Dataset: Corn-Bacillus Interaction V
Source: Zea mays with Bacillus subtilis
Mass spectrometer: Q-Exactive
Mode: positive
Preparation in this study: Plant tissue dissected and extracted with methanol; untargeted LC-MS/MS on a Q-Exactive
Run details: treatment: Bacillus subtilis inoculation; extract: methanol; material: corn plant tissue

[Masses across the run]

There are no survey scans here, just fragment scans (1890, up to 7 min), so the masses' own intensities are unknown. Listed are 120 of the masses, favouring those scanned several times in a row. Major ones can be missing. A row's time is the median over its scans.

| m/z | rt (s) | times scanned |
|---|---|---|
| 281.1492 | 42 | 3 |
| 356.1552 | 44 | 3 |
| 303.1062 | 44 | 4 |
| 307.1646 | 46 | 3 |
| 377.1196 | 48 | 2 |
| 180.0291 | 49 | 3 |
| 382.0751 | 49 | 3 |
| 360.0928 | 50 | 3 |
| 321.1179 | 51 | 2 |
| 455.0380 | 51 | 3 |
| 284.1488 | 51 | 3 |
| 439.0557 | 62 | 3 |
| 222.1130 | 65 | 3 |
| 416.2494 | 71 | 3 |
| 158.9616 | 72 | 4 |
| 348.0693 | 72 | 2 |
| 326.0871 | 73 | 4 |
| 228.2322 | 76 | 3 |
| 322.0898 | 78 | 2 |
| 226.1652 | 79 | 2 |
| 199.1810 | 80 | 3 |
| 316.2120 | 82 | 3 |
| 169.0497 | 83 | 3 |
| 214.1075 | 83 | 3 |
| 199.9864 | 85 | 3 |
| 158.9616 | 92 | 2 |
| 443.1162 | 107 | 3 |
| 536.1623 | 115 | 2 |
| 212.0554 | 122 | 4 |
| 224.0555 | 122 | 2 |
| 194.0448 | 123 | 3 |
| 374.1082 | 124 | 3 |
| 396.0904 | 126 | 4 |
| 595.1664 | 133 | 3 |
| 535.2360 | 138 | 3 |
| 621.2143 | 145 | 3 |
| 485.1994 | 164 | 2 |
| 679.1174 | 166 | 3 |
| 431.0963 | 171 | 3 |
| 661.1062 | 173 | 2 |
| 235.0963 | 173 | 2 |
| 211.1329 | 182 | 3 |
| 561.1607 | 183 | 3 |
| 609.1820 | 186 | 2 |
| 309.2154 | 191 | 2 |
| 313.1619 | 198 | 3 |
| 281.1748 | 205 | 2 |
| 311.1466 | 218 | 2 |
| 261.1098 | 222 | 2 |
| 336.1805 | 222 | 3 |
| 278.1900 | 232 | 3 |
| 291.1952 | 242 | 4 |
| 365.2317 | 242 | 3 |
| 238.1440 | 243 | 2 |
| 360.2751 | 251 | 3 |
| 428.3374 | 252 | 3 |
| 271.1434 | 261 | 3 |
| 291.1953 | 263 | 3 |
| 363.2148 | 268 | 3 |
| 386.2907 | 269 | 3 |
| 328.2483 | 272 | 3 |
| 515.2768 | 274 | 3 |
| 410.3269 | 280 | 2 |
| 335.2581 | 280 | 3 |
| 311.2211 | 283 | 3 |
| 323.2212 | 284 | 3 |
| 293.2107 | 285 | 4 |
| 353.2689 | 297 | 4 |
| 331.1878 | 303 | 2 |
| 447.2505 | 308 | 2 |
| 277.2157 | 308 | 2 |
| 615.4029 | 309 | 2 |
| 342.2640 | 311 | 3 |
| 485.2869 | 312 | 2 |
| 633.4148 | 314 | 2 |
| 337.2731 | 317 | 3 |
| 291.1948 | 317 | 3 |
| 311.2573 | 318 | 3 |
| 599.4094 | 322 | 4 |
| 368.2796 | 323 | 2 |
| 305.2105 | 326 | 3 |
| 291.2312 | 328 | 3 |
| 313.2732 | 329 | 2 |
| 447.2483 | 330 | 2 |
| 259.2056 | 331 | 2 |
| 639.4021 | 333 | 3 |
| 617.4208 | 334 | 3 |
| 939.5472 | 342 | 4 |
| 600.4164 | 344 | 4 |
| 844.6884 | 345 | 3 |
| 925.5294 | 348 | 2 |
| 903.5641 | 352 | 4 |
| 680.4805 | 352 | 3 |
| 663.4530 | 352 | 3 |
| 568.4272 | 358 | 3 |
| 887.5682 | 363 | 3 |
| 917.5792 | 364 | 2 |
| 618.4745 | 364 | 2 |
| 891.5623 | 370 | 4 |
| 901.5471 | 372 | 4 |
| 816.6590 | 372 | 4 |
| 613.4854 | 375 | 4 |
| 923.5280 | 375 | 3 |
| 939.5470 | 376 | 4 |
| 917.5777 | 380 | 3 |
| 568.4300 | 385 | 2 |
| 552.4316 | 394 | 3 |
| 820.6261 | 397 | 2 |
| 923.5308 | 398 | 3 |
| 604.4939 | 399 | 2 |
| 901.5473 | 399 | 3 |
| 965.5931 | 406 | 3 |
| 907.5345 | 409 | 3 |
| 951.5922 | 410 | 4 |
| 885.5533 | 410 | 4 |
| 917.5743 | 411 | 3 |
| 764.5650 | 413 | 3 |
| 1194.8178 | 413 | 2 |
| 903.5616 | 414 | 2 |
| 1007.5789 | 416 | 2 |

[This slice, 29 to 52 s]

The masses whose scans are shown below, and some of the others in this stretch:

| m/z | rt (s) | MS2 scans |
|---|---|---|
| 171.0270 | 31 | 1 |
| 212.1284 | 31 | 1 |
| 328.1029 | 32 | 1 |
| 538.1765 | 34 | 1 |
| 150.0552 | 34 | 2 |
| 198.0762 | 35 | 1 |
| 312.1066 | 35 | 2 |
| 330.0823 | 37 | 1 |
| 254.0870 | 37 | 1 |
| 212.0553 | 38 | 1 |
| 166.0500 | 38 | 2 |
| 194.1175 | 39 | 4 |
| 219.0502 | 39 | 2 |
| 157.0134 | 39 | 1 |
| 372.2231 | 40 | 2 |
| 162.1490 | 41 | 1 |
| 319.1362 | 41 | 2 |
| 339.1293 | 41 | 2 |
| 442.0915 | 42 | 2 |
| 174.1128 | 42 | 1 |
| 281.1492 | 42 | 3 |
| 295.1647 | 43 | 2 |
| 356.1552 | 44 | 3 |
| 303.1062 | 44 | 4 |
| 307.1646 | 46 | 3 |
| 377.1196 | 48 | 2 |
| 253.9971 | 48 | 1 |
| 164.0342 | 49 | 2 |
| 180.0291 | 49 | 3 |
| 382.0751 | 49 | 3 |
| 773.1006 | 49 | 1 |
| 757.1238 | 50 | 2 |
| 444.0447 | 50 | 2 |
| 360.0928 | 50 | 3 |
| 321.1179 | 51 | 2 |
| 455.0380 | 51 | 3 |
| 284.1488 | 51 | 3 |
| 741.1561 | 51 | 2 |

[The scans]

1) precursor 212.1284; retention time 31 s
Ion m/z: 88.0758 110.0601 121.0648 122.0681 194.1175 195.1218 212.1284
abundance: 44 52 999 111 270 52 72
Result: Ion formula C11H18NO3+; adduct and structure open. Estimated probability 1.00.
Annotated peaks: m/z 212.1284 C11H18NO3+ precursor; m/z 194.1175 C11H16NO2+; m/z 121.0648 C8H9O+; m/z 110.0601 C6H8NO+; m/z 88.0758 C4H10NO+

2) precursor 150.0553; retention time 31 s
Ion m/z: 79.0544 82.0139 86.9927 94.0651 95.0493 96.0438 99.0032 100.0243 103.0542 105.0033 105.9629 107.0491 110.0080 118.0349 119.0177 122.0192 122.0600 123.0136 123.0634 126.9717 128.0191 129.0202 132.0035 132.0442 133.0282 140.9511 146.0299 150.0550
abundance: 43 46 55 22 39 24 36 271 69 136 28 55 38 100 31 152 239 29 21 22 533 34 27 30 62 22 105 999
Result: Ion formula C8H8NO2+; adduct and structure open. A better scan would help confirm this.

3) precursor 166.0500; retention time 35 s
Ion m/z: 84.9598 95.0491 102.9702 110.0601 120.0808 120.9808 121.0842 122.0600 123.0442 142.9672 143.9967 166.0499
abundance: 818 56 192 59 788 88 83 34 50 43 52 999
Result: Best ion formula, uncertain: C8H8NO3+. A better scan would help confirm this. Some main peaks are unassigned, so the spectrum may be mixed.

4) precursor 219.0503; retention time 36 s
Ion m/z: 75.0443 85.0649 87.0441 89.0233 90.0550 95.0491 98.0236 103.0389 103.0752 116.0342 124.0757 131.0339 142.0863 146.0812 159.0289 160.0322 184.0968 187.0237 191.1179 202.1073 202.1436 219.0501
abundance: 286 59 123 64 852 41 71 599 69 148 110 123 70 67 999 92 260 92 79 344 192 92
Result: Ion C8H11O7+, likely [M+H]+ of C8H10O7; structure open. A better scan would help confirm this. Estimated probability 0.72.
Annotated peaks: m/z 219.0501 C8H11O7+ precursor; m/z 187.0237 C7H7O6+; m/z 159.0289 C6H7O5+; m/z 131.0339 C5H7O4+; m/z 103.0752 C5H11O2+; m/z 103.0389 C4H7O3+; m/z 95.0491 C6H7O+; m/z 89.0233 C3H5O3+; m/z 87.0441 C4H7O2+; m/z 85.0649 C5H9O+; m/z 75.0443 C3H7O2+

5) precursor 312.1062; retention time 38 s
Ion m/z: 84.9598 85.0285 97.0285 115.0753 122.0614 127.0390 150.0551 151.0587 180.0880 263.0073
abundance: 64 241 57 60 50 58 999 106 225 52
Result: Best ion formula, uncertain: C14H18NO7+. Estimated probability 0.72.
Annotated peaks: m/z 150.0551 C8H8NO2+; m/z 127.0390 C6H7O3+; m/z 115.0753 C6H11O2+; m/z 97.0285 C5H5O2+; m/z 85.0285 C4H5O2+

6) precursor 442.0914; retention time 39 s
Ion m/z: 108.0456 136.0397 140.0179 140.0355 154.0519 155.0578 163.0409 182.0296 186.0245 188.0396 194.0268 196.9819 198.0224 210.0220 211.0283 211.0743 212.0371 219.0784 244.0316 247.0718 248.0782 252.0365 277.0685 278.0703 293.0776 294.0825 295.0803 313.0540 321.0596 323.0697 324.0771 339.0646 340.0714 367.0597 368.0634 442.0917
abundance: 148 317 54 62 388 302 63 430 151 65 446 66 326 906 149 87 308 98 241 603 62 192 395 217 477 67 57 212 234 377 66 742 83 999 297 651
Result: Precursor loses C2H5NO2 to 367.0597. Formula candidates: C17H20N3O9S+, score 0.40. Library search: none.

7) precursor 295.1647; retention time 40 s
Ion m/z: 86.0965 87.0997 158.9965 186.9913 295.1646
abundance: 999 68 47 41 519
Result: Best ion formula, uncertain: C15H23N2O4+. Estimated probability 0.64. Class: Carboxylic acids and derivatives.
Structure candidates for C15H22N2O4 [M+H]+, most likely first: H-Leu-Tyr-OH, CC(C)CC(N)C(=O)NC(Cc1ccc(O)cc1)C(=O)O 0.15; Ile-Tyr, CCC(C)C(N)C(=O)NC(Cc1ccc(O)cc1)C(=O)O 0.05; other 0.80
Annotated peaks: m/z 295.1646 C15H23N2O4+ precursor; m/z 86.0965 C5H12N+

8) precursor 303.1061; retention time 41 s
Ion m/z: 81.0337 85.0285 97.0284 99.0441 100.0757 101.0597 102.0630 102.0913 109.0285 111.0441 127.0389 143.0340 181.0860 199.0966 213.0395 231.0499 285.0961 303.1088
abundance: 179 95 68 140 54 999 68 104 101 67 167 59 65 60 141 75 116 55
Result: Best ion formula, uncertain: C13H19O8+. This ion alone may not settle the call. Estimated probability 0.69.
Annotated peaks: m/z 303.1088 C13H19O8+ precursor; m/z 285.0961 C13H17O7+; m/z 231.0499 C9H11O7+; m/z 213.0395 C9H9O6+; m/z 199.0966 C10H15O4+; m/z 181.0860 C10H13O3+; m/z 143.0340 C6H7O4+; m/z 127.0389 C6H7O3+; m/z 111.0441 C6H7O2+; m/z 109.0285 C6H5O2+; m/z 101.0597 C5H9O2+; m/z 99.0441 C5H7O2+; m/z 97.0284 C5H5O2+; m/z 85.0285 C4H5O2+; m/z 81.0337 C5H5O+

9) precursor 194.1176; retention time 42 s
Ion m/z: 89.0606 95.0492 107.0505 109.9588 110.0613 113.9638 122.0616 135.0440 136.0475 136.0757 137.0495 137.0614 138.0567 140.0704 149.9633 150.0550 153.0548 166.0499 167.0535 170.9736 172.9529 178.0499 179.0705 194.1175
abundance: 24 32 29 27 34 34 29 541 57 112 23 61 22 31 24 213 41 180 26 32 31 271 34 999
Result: Ion C11H16NO2+, likely [M+H]+ of C11H15NO2; structure open. Estimated probability 0.70.
Annotated peaks: m/z 194.1175 C11H16NO2+ precursor; m/z 150.0550 C8H8NO2+; m/z 140.0704 C7H10NO2+; m/z 136.0757 C8H10NO+; m/z 135.0440 C8H7O2+; m/z 95.0492 C6H7O+

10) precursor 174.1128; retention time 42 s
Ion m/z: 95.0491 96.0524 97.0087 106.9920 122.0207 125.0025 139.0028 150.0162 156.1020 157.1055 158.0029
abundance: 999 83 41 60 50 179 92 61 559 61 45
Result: Ion C8H16NO3+, likely [M+H]+ of C8H15NO3; structure open. Estimated probability 0.99.
Annotated peaks: m/z 156.1020 C8H14NO2+; m/z 95.0491 C6H7O+

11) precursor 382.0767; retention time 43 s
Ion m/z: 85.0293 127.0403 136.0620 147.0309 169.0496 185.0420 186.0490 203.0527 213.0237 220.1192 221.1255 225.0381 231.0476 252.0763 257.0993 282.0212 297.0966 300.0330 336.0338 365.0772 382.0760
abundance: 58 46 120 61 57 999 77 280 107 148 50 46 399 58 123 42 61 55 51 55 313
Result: Best ion formula, uncertain: C14H17NNaO10+. This ion alone may not settle the call. Estimated probability 0.62.
Annotated peaks: m/z 382.0760 C14H17NNaO10+ precursor; m/z 336.0338 C12H11NNaO9+; m/z 300.0330 C9H11NNaO9+; m/z 282.0212 C9H9NNaO8+; m/z 231.0476 C7H12NaO7+; m/z 213.0237 C5H9O9+; m/z 203.0527 C6H12NaO6+; m/z 185.0420 C6H10NaO5+; m/z 169.0496 C8H9O4+; m/z 85.0293 C4H5O2+

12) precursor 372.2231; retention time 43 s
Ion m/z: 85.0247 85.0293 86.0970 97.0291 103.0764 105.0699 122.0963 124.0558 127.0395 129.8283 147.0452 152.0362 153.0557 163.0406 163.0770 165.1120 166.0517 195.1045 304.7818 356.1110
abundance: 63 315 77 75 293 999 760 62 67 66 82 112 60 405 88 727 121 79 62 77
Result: Low-mass fragments fit 153.0557 C8H9O3+, 127.0395 C6H7O3+, 122.0963 C8H12N+, 105.0699 C8H9+, 103.0764 C5H11O2+, 97.0291 C5H5O2+, 86.0970 C5H12N+, 85.0293 C4H5O2+. Formula candidates: C15H34NO9+, score 0.43. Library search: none.

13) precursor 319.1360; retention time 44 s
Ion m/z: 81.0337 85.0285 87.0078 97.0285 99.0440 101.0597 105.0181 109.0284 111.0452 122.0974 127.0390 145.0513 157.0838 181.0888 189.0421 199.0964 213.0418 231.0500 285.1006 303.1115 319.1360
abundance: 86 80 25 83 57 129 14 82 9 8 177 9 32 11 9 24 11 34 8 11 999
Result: Ion C12H24NaO8+, likely [M+Na]+ of C12H24O8; structure open. A better scan would help confirm this. Estimated probability 0.82.
Annotated peaks: m/z 319.1360 C12H24NaO8+ precursor; m/z 199.0964 C10H15O4+; m/z 157.0838 C6H14NaO3+; m/z 127.0390 C6H7O3+; m/z 109.0284 C6H5O2+; m/z 105.0181 C3H5O4+; m/z 101.0597 C5H9O2+; m/z 99.0440 C5H7O2+; m/z 97.0285 C5H5O2+; m/z 87.0078 C3H3O3+; m/z 85.0285 C4H5O2+; m/z 81.0337 C5H5O+

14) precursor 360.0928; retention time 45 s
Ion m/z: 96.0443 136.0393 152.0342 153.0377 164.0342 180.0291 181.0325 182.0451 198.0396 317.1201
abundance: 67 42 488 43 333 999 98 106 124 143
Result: Tentatively TRIBOA-glucoside, O=C1C(OC2OC(CO)C(O)C(O)C2O)Oc2cc(O)ccc2N1O or a related isomer (C14H17NO10, [M+H]+). Estimated probability 0.54.
Annotated peaks: m/z 198.0396 C8H8NO5+; m/z 182.0451 C8H8NO4+; m/z 180.0291 C8H6NO4+; m/z 164.0342 C8H6NO3+; m/z 152.0342 C7H6NO3+; m/z 136.0393 C7H6NO2+; m/z 96.0443 C5H6NO+

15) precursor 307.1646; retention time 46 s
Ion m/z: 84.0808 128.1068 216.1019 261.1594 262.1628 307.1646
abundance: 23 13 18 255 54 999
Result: Best ion formula, uncertain: C16H23N2O4+. A better scan would help confirm this. Estimated probability 0.80.
Annotated peaks: m/z 307.1646 C16H23N2O4+ precursor; m/z 261.1594 C15H21N2O2+; m/z 216.1019 C13H14NO2+; m/z 128.1068 C7H14NO+; m/z 84.0808 C5H10N+

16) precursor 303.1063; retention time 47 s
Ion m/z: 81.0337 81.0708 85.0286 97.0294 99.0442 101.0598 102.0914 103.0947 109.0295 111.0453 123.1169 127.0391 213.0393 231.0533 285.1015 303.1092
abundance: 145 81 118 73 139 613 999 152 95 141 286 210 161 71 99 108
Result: Low-mass fragments fit 123.1169 C9H15+, 97.0294 C5H5O2+, 85.0286 C4H5O2+, 81.0708 C6H9+. Formula: undetermined. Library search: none.

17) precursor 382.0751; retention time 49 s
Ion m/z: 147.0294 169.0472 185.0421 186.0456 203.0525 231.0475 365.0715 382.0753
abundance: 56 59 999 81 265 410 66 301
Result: Elutes with scan 14, and together they fit one molecule, C14H17NO10, as [M+H]+ there and [M+Na]+ here. So this ion is probably C14H17NNaO10+.
Annotated peaks: m/z 382.0753 C14H17NNaO10+ precursor; m/z 231.0475 C7H12NaO7+; m/z 203.0525 C6H12NaO6+; m/z 185.0421 C6H10NaO5+; m/z 169.0472 C6H10NaO4+; m/z 147.0294 C5H7O5+

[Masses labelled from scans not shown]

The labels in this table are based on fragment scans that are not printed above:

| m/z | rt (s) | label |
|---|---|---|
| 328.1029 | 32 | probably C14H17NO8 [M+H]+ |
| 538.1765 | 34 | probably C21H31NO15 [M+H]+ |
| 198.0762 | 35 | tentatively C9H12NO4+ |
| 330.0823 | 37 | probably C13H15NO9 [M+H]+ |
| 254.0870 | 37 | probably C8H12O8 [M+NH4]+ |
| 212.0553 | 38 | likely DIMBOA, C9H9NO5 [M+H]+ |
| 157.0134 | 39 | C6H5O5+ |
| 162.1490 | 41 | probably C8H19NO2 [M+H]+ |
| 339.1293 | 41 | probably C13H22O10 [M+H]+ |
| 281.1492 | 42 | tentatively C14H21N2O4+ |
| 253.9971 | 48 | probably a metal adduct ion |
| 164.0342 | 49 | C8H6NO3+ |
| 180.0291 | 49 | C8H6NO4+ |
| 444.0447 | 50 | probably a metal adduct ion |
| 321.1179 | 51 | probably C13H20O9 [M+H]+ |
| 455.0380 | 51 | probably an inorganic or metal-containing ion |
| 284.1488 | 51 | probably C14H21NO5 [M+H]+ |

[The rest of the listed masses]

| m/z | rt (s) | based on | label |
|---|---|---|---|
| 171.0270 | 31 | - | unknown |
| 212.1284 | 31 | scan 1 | C11H18NO3+ |
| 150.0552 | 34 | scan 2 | probably C8H8NO2+ |
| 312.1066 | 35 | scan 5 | tentatively C14H18NO7+ |
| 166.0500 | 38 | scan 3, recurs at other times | tentatively C8H8NO3+ (the spectrum may be mixed) (perhaps background, or a peak's tail) |
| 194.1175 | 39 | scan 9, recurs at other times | probably C11H15NO2 [M+H]+ (perhaps background, or a peak's tail) |
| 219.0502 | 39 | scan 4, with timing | probably [M+H-H2O]+ of the molecule that gives 254.0870 (C8H12O8) |
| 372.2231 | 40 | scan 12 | unknown |
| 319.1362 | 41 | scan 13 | probably C12H24O8 [M+Na]+ |
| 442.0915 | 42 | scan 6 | unknown |
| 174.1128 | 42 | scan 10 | probably C8H15NO3 [M+H]+ |
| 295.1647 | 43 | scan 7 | tentatively C15H23N2O4+ |
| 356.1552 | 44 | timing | probably [M+NH4]+ of the molecule that gives 339.1293 (C13H22O10) |
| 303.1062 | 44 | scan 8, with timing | probably [M+H-2H2O]+ of the molecule that gives 339.1293 (C13H22O10) |
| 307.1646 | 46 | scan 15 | tentatively C16H23N2O4+ |
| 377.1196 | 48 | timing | probably [M+NH4]+ of the molecule that gives 360.0928 (tentatively TRIBOA-glucoside or an isomer) |
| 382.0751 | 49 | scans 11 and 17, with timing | probably [M+Na]+ of the molecule that gives 360.0928 (tentatively TRIBOA-glucoside or an isomer) |
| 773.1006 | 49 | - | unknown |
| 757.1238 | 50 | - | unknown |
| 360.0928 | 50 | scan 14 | tentatively TRIBOA-glucoside or an isomer, C14H17NO10 [M+H]+ |
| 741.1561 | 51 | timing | probably [2M+Na]+ of the molecule that gives 360.0928 (tentatively TRIBOA-glucoside or an isomer) |

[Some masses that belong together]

- At 37 s, 2 masses probably come from one molecule, C8H12O8: 254.0870 [M+NH4]+ and 219.0502 [M+H-H2O]+.
- At 41 s, 3 masses probably come from one molecule, C13H22O10: 339.1293 [M+H]+, 356.1552 [M+NH4]+ and 303.1062 [M+H-2H2O]+.
- At 50 s, 4 masses probably come from one molecule, tentatively TRIBOA-glucoside or an isomer (C14H17NO10): 360.0928 [M+H]+, 382.0751 [M+Na]+, 377.1196 [M+NH4]+ and 741.1561 [2M+Na]+.